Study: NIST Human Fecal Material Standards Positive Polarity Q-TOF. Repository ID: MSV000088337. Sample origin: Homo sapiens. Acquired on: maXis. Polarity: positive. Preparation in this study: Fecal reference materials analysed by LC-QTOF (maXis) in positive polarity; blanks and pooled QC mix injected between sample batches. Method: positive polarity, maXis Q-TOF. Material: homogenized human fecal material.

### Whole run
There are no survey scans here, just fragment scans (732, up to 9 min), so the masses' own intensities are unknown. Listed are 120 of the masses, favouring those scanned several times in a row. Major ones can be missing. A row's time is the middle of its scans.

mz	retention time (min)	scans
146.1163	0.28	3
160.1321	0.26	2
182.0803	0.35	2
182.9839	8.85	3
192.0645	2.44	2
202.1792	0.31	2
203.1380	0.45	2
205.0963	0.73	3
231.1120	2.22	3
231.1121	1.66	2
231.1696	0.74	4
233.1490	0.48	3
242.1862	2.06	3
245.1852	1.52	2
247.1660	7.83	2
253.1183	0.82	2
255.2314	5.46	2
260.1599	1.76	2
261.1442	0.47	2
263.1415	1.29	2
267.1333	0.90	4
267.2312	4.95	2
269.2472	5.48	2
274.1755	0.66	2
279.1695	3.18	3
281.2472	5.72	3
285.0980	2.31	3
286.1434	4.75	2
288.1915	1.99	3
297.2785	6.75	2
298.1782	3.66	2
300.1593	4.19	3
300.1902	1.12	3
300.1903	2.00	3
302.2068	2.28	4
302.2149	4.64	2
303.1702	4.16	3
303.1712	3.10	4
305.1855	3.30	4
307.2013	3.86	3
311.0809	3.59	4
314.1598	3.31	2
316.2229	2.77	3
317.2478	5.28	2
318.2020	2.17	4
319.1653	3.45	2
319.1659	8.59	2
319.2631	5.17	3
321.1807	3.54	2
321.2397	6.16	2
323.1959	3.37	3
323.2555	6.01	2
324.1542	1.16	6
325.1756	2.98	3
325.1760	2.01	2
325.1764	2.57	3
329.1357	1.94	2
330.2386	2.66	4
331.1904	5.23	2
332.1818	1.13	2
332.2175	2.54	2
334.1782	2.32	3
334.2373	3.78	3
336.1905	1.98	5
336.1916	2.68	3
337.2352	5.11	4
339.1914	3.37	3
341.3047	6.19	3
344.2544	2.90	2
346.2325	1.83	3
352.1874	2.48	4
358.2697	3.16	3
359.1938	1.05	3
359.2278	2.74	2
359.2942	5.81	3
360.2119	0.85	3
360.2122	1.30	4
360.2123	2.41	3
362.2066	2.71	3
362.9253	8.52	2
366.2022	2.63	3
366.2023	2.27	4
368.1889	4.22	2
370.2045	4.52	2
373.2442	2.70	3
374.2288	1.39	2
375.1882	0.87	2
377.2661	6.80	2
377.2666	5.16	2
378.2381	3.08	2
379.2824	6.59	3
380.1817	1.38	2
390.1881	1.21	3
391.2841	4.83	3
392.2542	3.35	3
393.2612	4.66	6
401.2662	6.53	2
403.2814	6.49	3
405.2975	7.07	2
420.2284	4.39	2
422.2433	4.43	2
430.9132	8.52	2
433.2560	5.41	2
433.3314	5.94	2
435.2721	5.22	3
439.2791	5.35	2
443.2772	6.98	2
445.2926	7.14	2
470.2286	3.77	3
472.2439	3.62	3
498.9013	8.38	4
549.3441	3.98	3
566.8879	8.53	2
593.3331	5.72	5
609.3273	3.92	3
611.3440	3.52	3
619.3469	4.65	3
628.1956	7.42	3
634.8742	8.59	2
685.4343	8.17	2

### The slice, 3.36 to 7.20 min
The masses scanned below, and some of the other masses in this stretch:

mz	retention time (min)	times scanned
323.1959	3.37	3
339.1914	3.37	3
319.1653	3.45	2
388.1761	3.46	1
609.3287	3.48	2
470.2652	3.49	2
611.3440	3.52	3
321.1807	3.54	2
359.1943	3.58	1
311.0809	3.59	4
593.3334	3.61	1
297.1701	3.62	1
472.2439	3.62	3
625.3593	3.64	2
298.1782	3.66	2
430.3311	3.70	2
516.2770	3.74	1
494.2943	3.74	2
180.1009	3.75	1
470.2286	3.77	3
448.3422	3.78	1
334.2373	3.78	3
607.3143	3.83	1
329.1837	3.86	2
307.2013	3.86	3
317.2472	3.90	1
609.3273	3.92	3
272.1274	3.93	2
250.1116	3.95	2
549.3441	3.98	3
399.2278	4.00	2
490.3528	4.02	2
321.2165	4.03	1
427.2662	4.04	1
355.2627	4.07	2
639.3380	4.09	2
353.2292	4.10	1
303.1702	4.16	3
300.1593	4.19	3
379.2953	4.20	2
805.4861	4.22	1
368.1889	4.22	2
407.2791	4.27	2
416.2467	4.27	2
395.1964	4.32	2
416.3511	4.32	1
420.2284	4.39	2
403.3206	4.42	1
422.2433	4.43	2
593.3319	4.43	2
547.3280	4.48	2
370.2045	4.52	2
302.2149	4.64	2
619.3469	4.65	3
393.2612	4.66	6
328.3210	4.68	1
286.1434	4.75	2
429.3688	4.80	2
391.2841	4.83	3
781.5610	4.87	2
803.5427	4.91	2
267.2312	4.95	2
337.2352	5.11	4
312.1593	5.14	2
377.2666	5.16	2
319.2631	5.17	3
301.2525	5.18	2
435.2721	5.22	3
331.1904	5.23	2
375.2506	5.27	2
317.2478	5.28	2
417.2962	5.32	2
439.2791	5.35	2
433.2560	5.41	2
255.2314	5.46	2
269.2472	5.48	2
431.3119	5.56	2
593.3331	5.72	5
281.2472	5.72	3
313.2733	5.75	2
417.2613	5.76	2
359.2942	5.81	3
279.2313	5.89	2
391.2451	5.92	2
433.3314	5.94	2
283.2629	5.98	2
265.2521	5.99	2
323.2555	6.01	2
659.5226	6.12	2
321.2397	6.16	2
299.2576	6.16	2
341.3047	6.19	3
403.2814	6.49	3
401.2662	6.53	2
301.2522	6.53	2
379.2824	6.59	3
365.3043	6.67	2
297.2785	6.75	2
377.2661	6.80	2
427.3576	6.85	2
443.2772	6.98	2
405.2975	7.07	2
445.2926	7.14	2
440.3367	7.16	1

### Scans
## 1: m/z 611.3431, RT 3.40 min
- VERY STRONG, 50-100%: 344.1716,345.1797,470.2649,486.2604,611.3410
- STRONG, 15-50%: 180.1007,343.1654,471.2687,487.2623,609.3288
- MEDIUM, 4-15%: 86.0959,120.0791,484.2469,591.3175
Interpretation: Best ion formula, uncertain: C33H47N4O7+. Another ion of the same compound would help confirm this. Estimated probability 0.85.
Assigned peaks: 611.3410 precursor; 486.2604 C31H36NO4+; 470.2649 C31H36NO3+; 345.1797 C22H23N3O+•; 344.1716 C22H22N3O+; 343.1654 C24H23O2+; 180.1007 C10H14NO2+; 86.0959 C5H12N+

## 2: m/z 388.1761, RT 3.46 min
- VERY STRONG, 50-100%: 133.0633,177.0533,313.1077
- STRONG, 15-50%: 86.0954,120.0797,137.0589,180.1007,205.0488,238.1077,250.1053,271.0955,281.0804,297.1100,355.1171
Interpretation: Best ion formula, uncertain: C21H26NO6+. A better scan would help confirm this. Estimated probability 0.88.
Assigned peaks: 297.1100 C18H17O4+ (C3H9NO2 lost); 271.0955 C19H13NO+•; 250.1053 C13H16NO4+ (C8H10O2 lost); 180.1007 C10H14NO2+; 177.0533 C10H9O3+; 137.0589 C8H9O2+; 133.0633 C9H9O+; 86.0954 C5H12N+

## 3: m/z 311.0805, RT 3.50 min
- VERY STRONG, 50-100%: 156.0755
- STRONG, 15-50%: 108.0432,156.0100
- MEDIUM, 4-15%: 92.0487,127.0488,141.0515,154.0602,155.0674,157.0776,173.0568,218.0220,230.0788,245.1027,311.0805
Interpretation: [M+H]+ of C12H14N4O4S, probably Sulfadimethoxine, COc1cc(NS(=O)(=O)c2ccc(N)cc2)nc(OC)n1. Estimated probability 0.79. Class: Benzene and substituted derivatives.
Assigned peaks: 311.0805 precursor; 218.0220 C6H8N3O4S+ (C6H7N lost); 156.0755 C6H10N3O2+ (C6H5NO2S lost); 156.0100 C6H6NO2S+ (C6H9N3O2 lost); 154.0602 C6H8N3O2+ (C6H7NO2S lost); 127.0488 C5H7N2O2+ (C7H8N2O2S lost); 108.0432 C6H6NO+; 92.0487 C6H6N+
Chance of each structure for C12H14N4O4S [M+H]+: Sulfadimethoxine, COc1cc(NS(=O)(=O)c2ccc(N)cc2)nc(OC)n1 0.79; sulphamoprine, COc1cc(OC)nc(NS(=O)(=O)c2ccc(N)cc2)n1 0.09; Sulfadoxine, COc1ncnc(NS(=O)(=O)c2ccc(N)cc2)c1OC 0.05; not listed 0.07

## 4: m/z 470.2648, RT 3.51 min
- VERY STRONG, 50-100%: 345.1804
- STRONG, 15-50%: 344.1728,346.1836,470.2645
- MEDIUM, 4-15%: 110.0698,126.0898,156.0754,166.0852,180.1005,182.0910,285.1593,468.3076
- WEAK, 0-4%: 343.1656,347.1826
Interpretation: Fragments with one fitting formula: 166.0852 C9H12NO2+, 156.0754 C6H10N3O2+, 110.0698 C5H8N3+. Formula: undetermined. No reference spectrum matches.

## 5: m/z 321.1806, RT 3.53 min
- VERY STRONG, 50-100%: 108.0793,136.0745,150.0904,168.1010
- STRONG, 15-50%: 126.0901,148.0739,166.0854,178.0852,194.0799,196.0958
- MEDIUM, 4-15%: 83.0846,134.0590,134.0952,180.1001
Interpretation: Likely formula C17H24N2O4 ([M+H]+, ion C17H25N2O4+). A better scan would help confirm this. Estimated probability 0.83.
Assigned peaks: 196.0958 C10H14NO3+ (C7H11NO lost); 194.0799 C10H12NO3+ (C7H13NO lost); 180.1001 C10H14NO2+ (C7H11NO2 lost); 178.0852 C10H12NO2+ (C7H13NO2 lost); 168.1010 C9H14NO2+ (C8H11NO2 lost); 166.0854 C9H12NO2+ (C8H13NO2 lost); 150.0904 C9H12NO+ (C8H13NO3 lost); 148.0739 C9H10NO+ (C8H15NO3 lost); 136.0745 C8H10NO+ (C9H15NO3 lost); 134.0952 C9H12N+ (C8H13NO4 lost); 134.0590 C8H8NO+ (C9H17NO3 lost); 126.0901 C7H12NO+ (C10H13NO3 lost); 108.0793 C7H10N+; 83.0846 C6H11+

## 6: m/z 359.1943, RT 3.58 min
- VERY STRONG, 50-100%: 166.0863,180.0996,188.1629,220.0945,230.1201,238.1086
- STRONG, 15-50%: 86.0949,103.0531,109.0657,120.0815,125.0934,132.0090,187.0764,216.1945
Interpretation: Possibly a dimer of the ion at 180.0996. Fragments with one fitting formula: 103.0531 C8H7+, 86.0949 C5H12N+. Formula: undetermined. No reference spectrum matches.

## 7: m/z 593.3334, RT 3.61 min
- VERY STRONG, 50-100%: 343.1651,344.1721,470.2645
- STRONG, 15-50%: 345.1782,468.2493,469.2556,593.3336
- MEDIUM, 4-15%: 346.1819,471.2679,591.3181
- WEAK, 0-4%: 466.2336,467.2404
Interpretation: Likely formula C33H44N4O6 ([M+H]+, ion C33H45N4O6+). Estimated probability 0.88.
Assigned peaks: 593.3336 precursor; 470.2645 C31H36NO3+ (C2H9N3O3 lost); 469.2556 C28H37O6+ (C5H8N4 lost); 468.2493 C31H34NO3+; 344.1721 C22H22N3O+
Chance of each structure for C33H44N4O6 [M+H]+: CCC1=C(C)C(=O)NC1CC1=NC(=Cc2[nH]c(CC3NC(=O)C(CC)C3C)c(C)c2CCC(=O)O)C(CCC(=O)O)=C1C (in silico) 0.12; CCC=C(C)C(Cc1[nH]c(C=C2N=C(CC3NC(=O)C(C)=C3CC)C(C)=C2CCC(=O)O)c(CCC(=O)O)c1C)NC=O 0.04; not listed 0.84

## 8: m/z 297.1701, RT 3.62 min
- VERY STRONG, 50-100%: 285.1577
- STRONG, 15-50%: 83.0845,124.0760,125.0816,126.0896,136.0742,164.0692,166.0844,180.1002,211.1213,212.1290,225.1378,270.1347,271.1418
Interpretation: Fragments with one fitting formula: 83.0845 C6H11+. Formula: undetermined. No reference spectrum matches.

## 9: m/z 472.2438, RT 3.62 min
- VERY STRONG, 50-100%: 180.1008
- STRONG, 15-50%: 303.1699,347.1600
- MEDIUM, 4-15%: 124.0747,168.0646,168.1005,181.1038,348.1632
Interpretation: Fragments with one fitting formula: 168.0646 C8H10NO3+, 124.0747 C7H10NO+. Tentative formulas, best first: C25H34N3O6+, score 0.46. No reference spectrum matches.

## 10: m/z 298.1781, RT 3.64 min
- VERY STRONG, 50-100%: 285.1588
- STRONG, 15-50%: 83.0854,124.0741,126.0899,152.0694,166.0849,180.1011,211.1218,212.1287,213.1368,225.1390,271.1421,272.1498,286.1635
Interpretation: Fragments with one fitting formula: 152.0694 C8H10NO2+, 83.0854 C6H11+. Formula: undetermined. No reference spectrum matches.

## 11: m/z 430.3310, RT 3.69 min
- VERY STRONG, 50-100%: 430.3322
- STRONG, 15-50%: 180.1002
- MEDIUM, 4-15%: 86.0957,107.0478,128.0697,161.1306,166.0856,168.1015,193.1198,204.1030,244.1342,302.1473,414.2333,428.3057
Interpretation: Fragments with one fitting formula: 166.0856 C9H12NO2+, 161.1306 C12H17+, 128.0697 C6H10NO2+, 86.0957 C5H12N+. Formula: undetermined. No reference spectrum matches.

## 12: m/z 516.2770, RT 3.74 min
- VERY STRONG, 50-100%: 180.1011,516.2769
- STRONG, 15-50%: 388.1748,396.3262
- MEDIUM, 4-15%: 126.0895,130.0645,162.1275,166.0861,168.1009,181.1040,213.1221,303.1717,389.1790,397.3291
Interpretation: Fragments with one fitting formula: 168.1009 C9H14NO2+, 130.0645 C9H8N+. Formula: undetermined. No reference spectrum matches.

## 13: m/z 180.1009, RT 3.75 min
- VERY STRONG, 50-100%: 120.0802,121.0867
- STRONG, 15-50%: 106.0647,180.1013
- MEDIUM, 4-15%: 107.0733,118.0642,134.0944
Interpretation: Likely formula C10H13NO2 ([M+H]+, ion C10H14NO2+). Estimated probability 0.80. Class: Pyridines and derivatives.
Assigned peaks: 180.1013 precursor; 134.0944 C9H12N+ (CH2O2 lost); 121.0867 C8H11N+•; 118.0642 C8H8N+ (C2H6O2 lost); 106.0647 C7H8N+ (C3H6O2 lost)

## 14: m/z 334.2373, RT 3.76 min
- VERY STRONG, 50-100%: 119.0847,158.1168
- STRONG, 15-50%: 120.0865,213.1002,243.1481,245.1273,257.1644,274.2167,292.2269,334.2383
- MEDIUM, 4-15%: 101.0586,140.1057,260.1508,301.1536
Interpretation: Best ion formula, uncertain: C20H32NO3+. A better scan would help confirm this.

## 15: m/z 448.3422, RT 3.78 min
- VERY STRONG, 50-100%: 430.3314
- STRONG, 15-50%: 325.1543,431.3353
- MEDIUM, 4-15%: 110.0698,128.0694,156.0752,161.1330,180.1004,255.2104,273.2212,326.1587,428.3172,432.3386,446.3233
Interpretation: Ion formula C27H46NO4+; adduct and structure open. A better scan would help confirm this.

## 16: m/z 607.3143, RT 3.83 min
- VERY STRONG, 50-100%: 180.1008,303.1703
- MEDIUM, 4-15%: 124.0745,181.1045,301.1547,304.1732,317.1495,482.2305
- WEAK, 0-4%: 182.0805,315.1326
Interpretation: Likely formula C33H42N4O7 ([M+H]+, ion C33H43N4O7+). Estimated probability 0.89. Class: Tetrapyrroles and derivatives.
Assigned peaks: 482.2305 C31H32NO4+; 180.1008 C10H14NO2+; 124.0745 C7H10NO+

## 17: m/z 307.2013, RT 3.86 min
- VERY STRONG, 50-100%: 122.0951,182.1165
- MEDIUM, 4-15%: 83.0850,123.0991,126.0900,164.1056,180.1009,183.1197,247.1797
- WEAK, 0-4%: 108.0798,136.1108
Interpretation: Best ion formula, uncertain: C17H27N2O3+. Estimated probability 0.51.
Assigned peaks: 182.1165 C10H16NO2+ (C7H11NO lost); 180.1009 C10H14NO2+ (C7H13NO lost); 164.1056 C10H14NO+ (C7H13NO2 lost); 126.0900 C7H12NO+ (C10H15NO2 lost); 122.0951 C8H12N+ (C9H15NO3 lost); 83.0850 C6H11+

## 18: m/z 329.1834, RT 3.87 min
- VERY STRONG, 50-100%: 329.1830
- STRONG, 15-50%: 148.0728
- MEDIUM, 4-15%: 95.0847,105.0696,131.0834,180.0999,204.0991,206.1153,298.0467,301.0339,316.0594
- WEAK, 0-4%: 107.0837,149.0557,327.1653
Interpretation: Fragments with one fitting formula: 105.0696 C8H9+, 95.0847 C7H11+. Formula: undetermined. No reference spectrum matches.

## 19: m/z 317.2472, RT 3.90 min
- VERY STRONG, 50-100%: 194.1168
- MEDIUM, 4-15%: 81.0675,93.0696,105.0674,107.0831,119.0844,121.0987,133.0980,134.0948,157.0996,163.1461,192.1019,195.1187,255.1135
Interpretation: Best ion formula, uncertain: C21H33O2+. Some main peaks are unassigned, so the spectrum may be mixed.

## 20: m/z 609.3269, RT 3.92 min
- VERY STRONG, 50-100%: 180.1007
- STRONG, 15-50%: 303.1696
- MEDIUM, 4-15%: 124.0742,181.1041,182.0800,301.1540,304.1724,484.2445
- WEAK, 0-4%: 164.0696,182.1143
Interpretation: Likely formula C33H44N4O7 ([M+H]+, ion C33H45N4O7+). Estimated probability 0.87. Class: Tetrapyrroles and derivatives.
Assigned peaks: 484.2445 C31H34NO4+; 303.1696 C20H21N3+•; 182.0800 C9H12NO3+; 180.1007 C10H14NO2+; 124.0742 C7H10NO+

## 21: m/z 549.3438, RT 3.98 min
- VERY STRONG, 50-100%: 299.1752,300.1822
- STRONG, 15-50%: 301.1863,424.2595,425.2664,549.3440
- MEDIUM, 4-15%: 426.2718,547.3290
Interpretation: Ion formula C32H45N4O4+; adduct and structure open. A better scan would help confirm this.

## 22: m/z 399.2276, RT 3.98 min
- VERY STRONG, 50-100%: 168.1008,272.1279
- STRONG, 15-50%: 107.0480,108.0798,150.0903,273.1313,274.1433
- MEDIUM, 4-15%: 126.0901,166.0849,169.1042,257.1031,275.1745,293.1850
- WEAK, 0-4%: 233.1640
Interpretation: Likely formula C23H30N2O4 ([M+H]+, ion C23H31N2O4+). A better scan would help confirm this. Estimated probability 0.79.
Assigned peaks: 168.1008 C9H14NO2+; 166.0849 C9H12NO2+; 150.0903 C9H12NO+; 126.0901 C7H12NO+; 108.0798 C7H10N+; 107.0480 C7H7O+

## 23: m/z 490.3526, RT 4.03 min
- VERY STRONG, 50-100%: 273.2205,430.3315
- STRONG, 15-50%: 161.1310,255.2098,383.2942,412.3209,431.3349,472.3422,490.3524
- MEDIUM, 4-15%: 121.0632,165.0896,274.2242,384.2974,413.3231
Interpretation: Best ion formula, uncertain: C29H48NO5+. A better scan would help confirm this.

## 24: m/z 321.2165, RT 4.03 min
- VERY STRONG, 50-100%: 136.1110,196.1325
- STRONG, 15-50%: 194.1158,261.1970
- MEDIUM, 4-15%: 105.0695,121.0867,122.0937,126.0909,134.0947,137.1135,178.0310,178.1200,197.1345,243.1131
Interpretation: Fragments with one fitting formula: 136.1110 C9H14N+, 134.0947 C9H12N+, 126.0909 C7H12NO+, 105.0695 C8H9+. Formula: undetermined. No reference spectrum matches.

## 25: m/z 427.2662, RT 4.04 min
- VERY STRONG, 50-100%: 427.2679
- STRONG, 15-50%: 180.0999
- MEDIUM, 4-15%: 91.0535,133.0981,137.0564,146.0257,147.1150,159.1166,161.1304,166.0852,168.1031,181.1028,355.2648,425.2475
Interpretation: Fragments with one fitting formula: 166.0852 C9H12NO2+, 161.1304 C12H17+, 147.1150 C11H15+, 91.0535 C7H7+. Formula: undetermined. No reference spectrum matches.

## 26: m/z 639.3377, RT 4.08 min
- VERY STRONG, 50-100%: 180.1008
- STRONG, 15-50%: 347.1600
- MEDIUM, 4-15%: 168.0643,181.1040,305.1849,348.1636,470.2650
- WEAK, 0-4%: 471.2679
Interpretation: Likely formula C34H46N4O8 ([M+H]+, ion C34H47N4O8+). Estimated probability 0.77. Class: Tetrapyrroles and derivatives.
Assigned peaks: 470.2650 C31H36NO3+ (C3H11N3O5 lost); 347.1600 C23H23O3+; 180.1008 C10H14NO2+; 168.0643 C8H10NO3+

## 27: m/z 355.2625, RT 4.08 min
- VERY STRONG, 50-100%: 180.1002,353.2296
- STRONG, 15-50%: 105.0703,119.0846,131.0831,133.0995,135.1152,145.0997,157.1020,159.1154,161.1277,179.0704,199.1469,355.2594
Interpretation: Ion formula C24H35O2+; adduct and structure open. A better scan would help confirm this. Some main peaks are unassigned, so the spectrum may be mixed.

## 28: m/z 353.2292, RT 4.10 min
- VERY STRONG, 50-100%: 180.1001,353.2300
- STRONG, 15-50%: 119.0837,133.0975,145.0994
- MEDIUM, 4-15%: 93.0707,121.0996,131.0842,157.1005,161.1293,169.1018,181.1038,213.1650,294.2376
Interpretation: Fragments with one fitting formula: 157.1005 C12H13+, 145.0994 C11H13+, 131.0842 C10H11+, 121.0996 C9H13+, 119.0837 C9H11+. Formula: undetermined. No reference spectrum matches.

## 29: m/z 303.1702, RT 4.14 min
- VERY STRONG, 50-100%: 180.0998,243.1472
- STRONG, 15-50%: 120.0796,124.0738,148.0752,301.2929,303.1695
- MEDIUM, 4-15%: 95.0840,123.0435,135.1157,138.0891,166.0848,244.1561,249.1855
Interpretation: Tentatively CCC1=C(C)C(=O)NC1=Cc1[nH]c(C)c(CCC(=O)O)c1C or a related isomer (C17H22N2O3, [M+H]+). Estimated probability 0.51.
Assigned peaks: 303.1695 precursor; 243.1472 C15H19N2O+ (C2H4O2 lost); 180.0998 C10H14NO2+ (C7H9NO lost); 166.0848 C9H12NO2+ (C8H11NO lost); 148.0752 C9H10NO+ (C8H13NO2 lost); 135.1157 C10H15+ (C7H8N2O3 lost); 124.0738 C7H10NO+ (C10H13NO2 lost); 123.0435 C7H7O2+ (C10H16N2O lost); 95.0840 C7H11+
Chance of each structure for C17H22N2O3 [M+H]+: CCC1=C(C)C(=O)NC1=Cc1[nH]c(C)c(CCC(=O)O)c1C 0.36; CCC1=C(CC)C(=Cc2[nH]cc(CCC(=O)O)c2C)NC1=O 0.03; not listed 0.61

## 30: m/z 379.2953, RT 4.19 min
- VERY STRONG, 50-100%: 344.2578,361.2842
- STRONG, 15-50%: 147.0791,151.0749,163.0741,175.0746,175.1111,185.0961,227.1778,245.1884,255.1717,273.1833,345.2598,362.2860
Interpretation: Best ion formula, uncertain: C22H39N2O3+. Estimated probability 0.54.
Assigned peaks: 245.1884 C17H25O+ (C5H14N2O2 lost); 175.1111 C12H15O+; 175.0746 C11H11O2+; 163.0741 C10H11O2+; 151.0749 C9H11O2+; 147.0791 C10H11O+

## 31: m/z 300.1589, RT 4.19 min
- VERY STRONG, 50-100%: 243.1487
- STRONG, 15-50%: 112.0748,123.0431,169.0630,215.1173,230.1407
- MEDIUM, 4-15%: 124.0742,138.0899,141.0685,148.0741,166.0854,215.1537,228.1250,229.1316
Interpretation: Best ion formula, uncertain: C18H22NO3+. Some main peaks are unassigned, so the spectrum may be mixed.

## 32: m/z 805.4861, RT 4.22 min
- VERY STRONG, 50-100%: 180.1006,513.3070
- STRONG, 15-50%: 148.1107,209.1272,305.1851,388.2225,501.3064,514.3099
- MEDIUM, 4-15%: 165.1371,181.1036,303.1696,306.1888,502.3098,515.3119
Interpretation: Fragments with one fitting formula: 165.1371 C10H17N2+, 148.1107 C10H14N+. Formula: undetermined. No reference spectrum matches.

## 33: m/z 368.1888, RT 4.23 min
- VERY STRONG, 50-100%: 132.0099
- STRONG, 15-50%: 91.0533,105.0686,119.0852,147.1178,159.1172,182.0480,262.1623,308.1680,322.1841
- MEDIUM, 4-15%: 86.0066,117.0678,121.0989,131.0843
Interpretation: Ion formula C19H30NO4S+; adduct and structure open. A better scan would help confirm this.

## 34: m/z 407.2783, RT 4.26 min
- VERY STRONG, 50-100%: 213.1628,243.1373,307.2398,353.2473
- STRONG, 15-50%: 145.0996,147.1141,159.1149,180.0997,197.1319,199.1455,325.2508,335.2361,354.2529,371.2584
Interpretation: [M+H]+ of C24H38O5, probably 3-alpha-7-beta-12-keto, CC(CCC(=O)O)C1CCC2C3C(O)CC4CC(O)CCC4(C)C3CC(=O)C12C.

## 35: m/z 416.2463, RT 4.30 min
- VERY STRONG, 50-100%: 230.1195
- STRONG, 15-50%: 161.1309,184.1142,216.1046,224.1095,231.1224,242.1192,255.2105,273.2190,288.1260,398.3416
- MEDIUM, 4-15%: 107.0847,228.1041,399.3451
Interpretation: Fragments with one fitting formula: 161.1309 C12H17+, 107.0847 C8H11+. Formula: undetermined. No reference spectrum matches.

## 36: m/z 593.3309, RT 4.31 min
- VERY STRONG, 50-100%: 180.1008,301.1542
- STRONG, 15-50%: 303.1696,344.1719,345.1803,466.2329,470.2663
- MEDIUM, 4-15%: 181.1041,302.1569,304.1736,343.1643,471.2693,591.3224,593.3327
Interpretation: Tentatively Urobilinogen, CCC1=C(C)C(Cc2[nH]c(Cc3[nH]c(CC4NC(=O)C(C)=C4CC)c(C)c3CCC(=O)O)c(CCC(=O)O)c2C)NC1=O (C33H44N4O6, [M+H]+). Estimated probability 0.56. Class: Tetrapyrroles and derivatives.
Assigned peaks: 593.3327 precursor; 470.2663 C31H36NO3+ (C2H9N3O3 lost); 466.2329 C31H32NO3+; 344.1719 C22H22N3O+; 343.1643 C22H21N3O+•; 303.1696 C20H21N3+•; 301.1542 C20H19N3+•; 180.1008 C10H14NO2+
Chance of each structure for C33H44N4O6 [M+H]+: Urobilinogen, CCC1=C(C)C(Cc2[nH]c(Cc3[nH]c(CC4NC(=O)C(C)=C4CC)c(C)c3CCC(=O)O)c(CCC(=O)O)c2C)NC1=O 0.56; not listed 0.44

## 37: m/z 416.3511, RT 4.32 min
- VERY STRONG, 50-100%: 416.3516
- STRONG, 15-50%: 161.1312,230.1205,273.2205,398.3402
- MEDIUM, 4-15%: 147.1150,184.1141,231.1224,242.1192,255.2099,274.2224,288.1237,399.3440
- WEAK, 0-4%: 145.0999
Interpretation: Fragments with one fitting formula: 161.1312 C12H17+, 147.1150 C11H15+, 145.0999 C11H13+. Formula: undetermined. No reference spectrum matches.

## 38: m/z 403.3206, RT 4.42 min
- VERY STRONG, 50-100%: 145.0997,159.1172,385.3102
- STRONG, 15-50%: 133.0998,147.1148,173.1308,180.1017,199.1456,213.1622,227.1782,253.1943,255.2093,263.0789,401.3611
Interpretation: Fragments with one fitting formula: 173.1308 C13H17+, 147.1148 C11H15+, 145.0997 C11H13+, 133.0998 C10H13+. Formula: undetermined. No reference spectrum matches.

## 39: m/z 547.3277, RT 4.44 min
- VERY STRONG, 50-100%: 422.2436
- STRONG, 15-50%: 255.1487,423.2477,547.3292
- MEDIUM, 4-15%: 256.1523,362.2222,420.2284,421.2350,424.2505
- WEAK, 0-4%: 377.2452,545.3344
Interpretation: Likely formula C32H42N4O4 ([M+H]+, ion C32H43N4O4+). Estimated probability 0.79. Class: Tetrapyrroles and derivatives.
Assigned peaks: 547.3292 precursor; 422.2436 C30H32NO+; 421.2350 C27H33O4+ (C5H10N4 lost); 420.2284 C30H30NO+

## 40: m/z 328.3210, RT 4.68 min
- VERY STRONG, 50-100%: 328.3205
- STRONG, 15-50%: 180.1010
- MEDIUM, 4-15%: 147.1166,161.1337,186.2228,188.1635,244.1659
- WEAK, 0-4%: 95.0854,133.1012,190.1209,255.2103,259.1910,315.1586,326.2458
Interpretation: Fragments with one fitting formula: 95.0854 C7H11+. Formula: undetermined. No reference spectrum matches.

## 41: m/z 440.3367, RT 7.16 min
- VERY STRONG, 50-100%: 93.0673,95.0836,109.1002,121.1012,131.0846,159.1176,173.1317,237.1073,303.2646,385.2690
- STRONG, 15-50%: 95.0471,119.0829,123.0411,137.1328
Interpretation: Ion formula C25H46NO5+; adduct and structure open.

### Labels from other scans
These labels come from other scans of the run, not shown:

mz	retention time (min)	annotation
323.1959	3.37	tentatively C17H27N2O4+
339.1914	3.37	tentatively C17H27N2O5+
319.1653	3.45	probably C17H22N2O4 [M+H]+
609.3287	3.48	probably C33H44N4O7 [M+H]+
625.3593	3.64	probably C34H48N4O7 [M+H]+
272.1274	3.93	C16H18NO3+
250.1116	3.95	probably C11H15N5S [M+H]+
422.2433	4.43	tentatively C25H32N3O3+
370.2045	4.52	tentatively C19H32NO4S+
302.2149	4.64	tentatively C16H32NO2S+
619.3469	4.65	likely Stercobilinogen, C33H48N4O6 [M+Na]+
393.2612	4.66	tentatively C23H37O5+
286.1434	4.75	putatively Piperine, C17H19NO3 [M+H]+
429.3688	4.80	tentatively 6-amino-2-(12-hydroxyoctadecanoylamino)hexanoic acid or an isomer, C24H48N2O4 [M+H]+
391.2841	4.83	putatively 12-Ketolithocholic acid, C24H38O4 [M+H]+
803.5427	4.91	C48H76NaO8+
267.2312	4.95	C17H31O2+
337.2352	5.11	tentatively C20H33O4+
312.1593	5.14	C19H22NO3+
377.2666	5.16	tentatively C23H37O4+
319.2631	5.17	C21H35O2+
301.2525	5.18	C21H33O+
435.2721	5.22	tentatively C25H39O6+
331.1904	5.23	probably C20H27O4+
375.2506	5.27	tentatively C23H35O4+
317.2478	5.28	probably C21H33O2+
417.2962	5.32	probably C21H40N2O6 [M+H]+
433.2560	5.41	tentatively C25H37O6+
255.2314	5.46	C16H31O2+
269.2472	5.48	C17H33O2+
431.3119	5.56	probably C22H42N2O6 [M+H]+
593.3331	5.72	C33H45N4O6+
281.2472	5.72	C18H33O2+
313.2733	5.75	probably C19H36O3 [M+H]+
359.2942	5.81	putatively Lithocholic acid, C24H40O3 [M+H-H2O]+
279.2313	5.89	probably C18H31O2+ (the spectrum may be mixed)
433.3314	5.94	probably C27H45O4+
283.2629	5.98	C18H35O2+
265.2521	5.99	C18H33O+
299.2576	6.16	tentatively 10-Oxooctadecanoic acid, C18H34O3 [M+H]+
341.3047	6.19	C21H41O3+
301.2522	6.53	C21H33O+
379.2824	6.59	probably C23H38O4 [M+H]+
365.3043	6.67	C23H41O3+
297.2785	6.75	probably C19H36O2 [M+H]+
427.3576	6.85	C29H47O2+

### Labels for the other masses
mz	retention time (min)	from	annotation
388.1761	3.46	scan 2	tentatively C21H26NO6+
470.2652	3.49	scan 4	not assigned
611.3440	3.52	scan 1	tentatively C33H47N4O7+
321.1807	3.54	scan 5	probably C17H24N2O4 [M+H]+
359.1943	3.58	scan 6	not assigned
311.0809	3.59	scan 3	likely Sulfadimethoxine, C12H14N4O4S [M+H]+, often an added standard
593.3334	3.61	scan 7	probably C33H44N4O6 [M+H]+
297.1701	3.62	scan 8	not assigned
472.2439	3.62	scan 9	not assigned
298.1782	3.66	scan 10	not assigned
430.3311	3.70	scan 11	not assigned
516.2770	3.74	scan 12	not assigned
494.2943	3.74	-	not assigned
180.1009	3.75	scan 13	probably C10H13NO2 [M+H]+
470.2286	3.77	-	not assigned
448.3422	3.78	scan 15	probably C27H46NO4+
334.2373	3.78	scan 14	tentatively C20H32NO3+
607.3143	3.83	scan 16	probably C33H42N4O7 [M+H]+
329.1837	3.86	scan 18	not assigned
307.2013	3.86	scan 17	tentatively C17H27N2O3+
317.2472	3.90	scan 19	tentatively C21H33O2+ (the spectrum may be mixed)
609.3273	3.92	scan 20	probably C33H44N4O7 [M+H]+
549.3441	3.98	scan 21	probably C32H45N4O4+
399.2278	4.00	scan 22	probably C23H30N2O4 [M+H]+
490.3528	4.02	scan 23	tentatively C29H48NO5+
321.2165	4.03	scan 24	not assigned
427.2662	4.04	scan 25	not assigned
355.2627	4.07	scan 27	probably C24H35O2+ (the spectrum may be mixed)
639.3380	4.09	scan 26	probably C34H46N4O8 [M+H]+
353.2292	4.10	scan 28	not assigned
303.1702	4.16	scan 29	tentatively CCC1=C(C)C(=O)NC1=Cc1[nH]c(C)c(CCC(=O)O)c1C or an isomer, C17H22N2O3 [M+H]+
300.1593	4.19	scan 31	tentatively C18H22NO3+ (the spectrum may be mixed)
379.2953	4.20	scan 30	tentatively C22H39N2O3+
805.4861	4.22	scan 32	not assigned
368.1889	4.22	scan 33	probably C19H30NO4S+
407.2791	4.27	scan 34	likely 3-alpha-7-beta-12-keto, C24H38O5 [M+H]+
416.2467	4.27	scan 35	not assigned
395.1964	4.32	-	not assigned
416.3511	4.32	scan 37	not assigned
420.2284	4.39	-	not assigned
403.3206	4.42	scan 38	not assigned
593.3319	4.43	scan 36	tentatively Urobilinogen, C33H44N4O6 [M+H]+
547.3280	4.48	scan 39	probably C32H42N4O4 [M+H]+
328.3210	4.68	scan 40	not assigned
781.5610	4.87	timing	probably [2M+H]+ of the molecule that gives 391.2841 (putatively 12-Ketolithocholic acid)
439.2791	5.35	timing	probably [M+Na]+ of the molecule that gives 417.2962 (C21H40N2O6)
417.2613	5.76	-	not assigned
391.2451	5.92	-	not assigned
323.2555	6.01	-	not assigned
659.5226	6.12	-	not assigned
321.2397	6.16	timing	probably [M+Na]+ of the molecule that gives 299.2576 (tentatively 10-Oxooctadecanoic acid)
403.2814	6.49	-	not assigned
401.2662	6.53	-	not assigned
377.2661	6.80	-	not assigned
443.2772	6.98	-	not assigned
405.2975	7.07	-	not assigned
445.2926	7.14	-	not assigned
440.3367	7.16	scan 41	probably C25H46NO5+

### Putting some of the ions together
- At 4.83 min, 2 masses probably come from one molecule, putatively 12-Ketolithocholic acid (C24H38O4): 391.2841 [M+H]+ and 781.5610 [2M+H]+.
- At 5.32 min, 2 masses probably come from one molecule, C21H40N2O6: 417.2962 [M+H]+ and 439.2791 [M+Na]+.
- At 6.16 min, 2 masses probably come from one molecule, tentatively 10-Oxooctadecanoic acid (C18H34O3): 299.2576 [M+H]+ and 321.2397 [M+Na]+.